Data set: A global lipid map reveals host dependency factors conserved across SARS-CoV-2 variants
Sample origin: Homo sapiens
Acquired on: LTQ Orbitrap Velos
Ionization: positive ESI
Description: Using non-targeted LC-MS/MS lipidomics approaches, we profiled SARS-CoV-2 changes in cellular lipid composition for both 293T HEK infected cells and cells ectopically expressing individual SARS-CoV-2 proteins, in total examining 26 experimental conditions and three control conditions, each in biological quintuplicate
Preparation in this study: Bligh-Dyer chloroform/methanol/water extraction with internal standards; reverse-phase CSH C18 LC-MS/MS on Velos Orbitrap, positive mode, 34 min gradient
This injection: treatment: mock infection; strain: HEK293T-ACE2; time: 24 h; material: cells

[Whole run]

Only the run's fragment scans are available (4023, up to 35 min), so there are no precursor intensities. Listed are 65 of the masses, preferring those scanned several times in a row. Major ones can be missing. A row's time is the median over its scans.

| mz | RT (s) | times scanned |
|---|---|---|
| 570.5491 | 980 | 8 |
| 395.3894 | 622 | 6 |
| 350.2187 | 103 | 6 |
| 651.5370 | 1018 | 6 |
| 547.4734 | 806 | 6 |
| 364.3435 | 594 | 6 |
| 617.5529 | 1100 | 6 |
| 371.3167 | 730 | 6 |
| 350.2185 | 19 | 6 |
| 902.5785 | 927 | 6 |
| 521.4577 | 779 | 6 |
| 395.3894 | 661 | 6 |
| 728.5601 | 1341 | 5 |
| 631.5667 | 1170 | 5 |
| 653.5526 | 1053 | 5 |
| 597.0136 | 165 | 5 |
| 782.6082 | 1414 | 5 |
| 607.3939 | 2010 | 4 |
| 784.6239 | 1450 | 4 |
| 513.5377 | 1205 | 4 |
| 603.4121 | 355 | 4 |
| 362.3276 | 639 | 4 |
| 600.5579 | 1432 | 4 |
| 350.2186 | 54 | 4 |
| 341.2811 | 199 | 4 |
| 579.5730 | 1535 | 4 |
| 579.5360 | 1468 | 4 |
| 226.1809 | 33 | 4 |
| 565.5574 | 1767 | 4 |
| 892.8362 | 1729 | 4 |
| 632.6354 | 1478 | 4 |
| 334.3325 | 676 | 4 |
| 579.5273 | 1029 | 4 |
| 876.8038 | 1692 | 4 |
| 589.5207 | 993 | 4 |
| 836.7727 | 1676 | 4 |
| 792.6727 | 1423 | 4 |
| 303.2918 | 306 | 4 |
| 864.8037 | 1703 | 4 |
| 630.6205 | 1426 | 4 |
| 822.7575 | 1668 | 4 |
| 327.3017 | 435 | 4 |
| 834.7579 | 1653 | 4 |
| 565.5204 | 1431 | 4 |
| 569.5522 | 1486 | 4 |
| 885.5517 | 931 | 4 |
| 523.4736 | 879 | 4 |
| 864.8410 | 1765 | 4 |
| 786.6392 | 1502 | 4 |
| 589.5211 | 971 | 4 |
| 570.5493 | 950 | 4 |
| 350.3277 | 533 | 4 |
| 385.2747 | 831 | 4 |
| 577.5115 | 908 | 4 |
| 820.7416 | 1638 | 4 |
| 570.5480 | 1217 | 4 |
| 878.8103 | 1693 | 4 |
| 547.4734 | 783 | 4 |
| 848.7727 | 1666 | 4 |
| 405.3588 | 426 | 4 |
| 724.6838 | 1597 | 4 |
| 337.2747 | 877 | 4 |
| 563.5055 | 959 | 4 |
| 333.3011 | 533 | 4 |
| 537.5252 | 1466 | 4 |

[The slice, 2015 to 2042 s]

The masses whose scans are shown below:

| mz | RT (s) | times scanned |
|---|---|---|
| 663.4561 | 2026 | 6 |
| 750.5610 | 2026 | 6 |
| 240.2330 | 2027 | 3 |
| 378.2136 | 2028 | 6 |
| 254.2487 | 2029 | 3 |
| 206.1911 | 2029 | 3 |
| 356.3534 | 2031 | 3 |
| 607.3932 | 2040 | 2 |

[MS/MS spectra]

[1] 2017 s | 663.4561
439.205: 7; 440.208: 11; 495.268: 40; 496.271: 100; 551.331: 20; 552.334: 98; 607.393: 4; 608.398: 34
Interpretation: Likely Tris(2,4-di-tert-butylphenyl)phosphate, CC(C)(C)c1ccc(OP(=O)(Oc2ccc(C(C)(C)C)cc2C(C)(C)C)Oc2ccc(C(C)(C)C)cc2C(C)(C)C)c(C(C)(C)C)c1 (C42H63O4P, [M+H]+).

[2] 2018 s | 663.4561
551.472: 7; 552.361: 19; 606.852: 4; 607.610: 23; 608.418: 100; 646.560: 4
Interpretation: Likely Tris(2,4-di-tert-butylphenyl)phosphate, CC(C)(C)c1ccc(OP(=O)(Oc2ccc(C(C)(C)C)cc2C(C)(C)C)Oc2ccc(C(C)(C)C)cc2C(C)(C)C)c(C(C)(C)C)c1 (C42H63O4P, [M+H]+). This scan alone may not settle the call. (p = 0.77).
Structure candidates for C42H63O4P [M+H]+, most likely first:
- Tris(2,4-di-tert-butylphenyl)phosphate, CC(C)(C)c1ccc(OP(=O)(Oc2ccc(C(C)(C)C)cc2C(C)(C)C)Oc2ccc(C(C)(C)C)cc2C(C)(C)C)c(C(C)(C)C)c1 (0.77)
- something else (0.23)

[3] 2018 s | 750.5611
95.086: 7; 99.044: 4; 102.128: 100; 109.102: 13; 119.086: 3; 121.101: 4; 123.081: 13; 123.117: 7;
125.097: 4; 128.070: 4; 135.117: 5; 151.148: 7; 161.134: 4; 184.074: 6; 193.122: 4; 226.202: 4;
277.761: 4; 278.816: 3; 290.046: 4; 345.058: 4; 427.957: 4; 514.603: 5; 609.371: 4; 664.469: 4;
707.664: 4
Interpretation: Low-mass fragments fit 123.117 C9H15+, 109.102 C8H13+, 102.128 C6H16N+, 95.086 C7H11+.

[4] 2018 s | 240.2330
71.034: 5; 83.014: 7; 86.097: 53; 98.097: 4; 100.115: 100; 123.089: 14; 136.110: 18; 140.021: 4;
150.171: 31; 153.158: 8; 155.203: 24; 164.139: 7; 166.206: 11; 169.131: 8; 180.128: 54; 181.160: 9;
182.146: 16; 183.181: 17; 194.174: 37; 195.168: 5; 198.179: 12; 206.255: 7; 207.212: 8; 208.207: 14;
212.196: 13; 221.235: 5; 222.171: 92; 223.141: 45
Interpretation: Best ion formula, uncertain: C15H30NO+. Much of the strong signal is not assigned to this ion.

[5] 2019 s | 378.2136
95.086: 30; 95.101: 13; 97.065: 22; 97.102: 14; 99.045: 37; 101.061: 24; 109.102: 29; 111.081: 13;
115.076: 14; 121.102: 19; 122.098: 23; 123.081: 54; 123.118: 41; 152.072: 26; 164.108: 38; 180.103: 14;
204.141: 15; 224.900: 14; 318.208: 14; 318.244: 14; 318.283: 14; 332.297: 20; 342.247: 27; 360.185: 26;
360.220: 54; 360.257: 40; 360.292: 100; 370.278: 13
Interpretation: Best ion formula, uncertain: C17H32NO8+. The call may need more than this one scan.

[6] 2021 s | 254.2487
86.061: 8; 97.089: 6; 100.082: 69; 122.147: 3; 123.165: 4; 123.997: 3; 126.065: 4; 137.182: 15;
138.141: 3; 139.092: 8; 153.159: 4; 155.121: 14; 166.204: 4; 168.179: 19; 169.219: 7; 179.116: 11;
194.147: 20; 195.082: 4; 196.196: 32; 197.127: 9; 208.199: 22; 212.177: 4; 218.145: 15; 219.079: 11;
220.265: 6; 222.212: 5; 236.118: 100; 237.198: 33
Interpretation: Best ion formula, uncertain: C16H32NO+. This scan alone may not settle the call. Much of the strong signal is not assigned to this ion.

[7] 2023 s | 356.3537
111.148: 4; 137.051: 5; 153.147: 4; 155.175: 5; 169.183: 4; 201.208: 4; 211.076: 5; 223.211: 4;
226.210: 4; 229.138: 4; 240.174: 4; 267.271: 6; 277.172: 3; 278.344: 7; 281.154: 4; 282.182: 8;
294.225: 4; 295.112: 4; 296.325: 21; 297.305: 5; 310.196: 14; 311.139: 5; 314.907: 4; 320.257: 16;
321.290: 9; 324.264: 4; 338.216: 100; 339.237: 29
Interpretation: Best ion formula, uncertain: C22H46NO2+. Much of the strong signal is not assigned to this ion.

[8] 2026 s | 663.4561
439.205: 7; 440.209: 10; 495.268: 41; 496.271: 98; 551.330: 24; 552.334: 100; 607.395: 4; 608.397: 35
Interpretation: Likely Tris(2,4-di-tert-butylphenyl)phosphate, CC(C)(C)c1ccc(OP(=O)(Oc2ccc(C(C)(C)C)cc2C(C)(C)C)Oc2ccc(C(C)(C)C)cc2C(C)(C)C)c(C(C)(C)C)c1 (C42H63O4P, [M+H]+).

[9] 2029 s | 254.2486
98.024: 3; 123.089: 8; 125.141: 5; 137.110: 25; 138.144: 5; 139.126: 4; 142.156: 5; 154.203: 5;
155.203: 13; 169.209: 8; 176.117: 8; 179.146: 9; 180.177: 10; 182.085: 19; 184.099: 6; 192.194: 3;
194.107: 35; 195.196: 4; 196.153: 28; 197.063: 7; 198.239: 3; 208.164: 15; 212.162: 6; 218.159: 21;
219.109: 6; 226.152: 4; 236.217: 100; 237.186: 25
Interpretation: Best ion formula, uncertain: C16H32NO+. This scan alone may not settle the call. Much of the strong signal is not assigned to this ion.

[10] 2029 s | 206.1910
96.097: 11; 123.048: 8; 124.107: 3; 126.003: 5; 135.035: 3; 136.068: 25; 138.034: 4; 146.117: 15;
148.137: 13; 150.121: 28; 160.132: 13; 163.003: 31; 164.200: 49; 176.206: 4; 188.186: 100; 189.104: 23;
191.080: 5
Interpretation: Best ion formula, uncertain: C14H24N+. This scan alone may not settle the call. Much of the strong signal is not assigned to this ion.

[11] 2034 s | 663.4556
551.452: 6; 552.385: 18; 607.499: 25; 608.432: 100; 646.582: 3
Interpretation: The ion is C42H64O4P+. This scan alone may not settle the call.

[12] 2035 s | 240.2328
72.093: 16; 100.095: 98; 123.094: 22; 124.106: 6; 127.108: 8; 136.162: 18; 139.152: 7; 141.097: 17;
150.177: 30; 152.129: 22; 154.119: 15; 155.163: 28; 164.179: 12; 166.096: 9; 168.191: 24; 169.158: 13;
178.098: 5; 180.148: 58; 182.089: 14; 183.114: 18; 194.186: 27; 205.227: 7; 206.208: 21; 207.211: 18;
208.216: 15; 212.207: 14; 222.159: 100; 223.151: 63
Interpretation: Best ion formula, uncertain: C15H30NO+. Much of the strong signal is not assigned to this ion.

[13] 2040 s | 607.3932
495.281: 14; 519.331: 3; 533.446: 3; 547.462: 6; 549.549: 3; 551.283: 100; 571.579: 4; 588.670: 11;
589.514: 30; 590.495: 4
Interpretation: Best ion formula, uncertain: C38H56O4P+. This scan alone may not settle the call. Much of the strong signal is not assigned to this ion.

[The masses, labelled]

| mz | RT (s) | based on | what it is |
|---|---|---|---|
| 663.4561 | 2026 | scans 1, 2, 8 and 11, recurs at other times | likely Tris(2,4-di-tert-butylphenyl)phosphate, C42H63O4P [M+H]+, usually a lab contaminant (perhaps background, or a peak's tail) |
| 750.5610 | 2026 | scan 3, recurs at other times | unknown (perhaps background, or a peak's tail) |
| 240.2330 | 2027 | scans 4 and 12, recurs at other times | tentatively C15H30NO+ (the spectrum may be mixed) (perhaps background, or a peak's tail) |
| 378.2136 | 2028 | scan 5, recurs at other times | tentatively C17H32NO8+ (perhaps background, or a peak's tail) |
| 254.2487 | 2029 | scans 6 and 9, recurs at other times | tentatively C16H32NO+ (the spectrum may be mixed) (perhaps background, or a peak's tail) |
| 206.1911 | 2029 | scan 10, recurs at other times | tentatively C14H24N+ (the spectrum may be mixed) (perhaps background, or a peak's tail) |
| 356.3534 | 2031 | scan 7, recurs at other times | tentatively C22H46NO2+ (the spectrum may be mixed) (perhaps background, or a peak's tail) |
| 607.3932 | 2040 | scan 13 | tentatively C38H56O4P+ (the spectrum may be mixed) |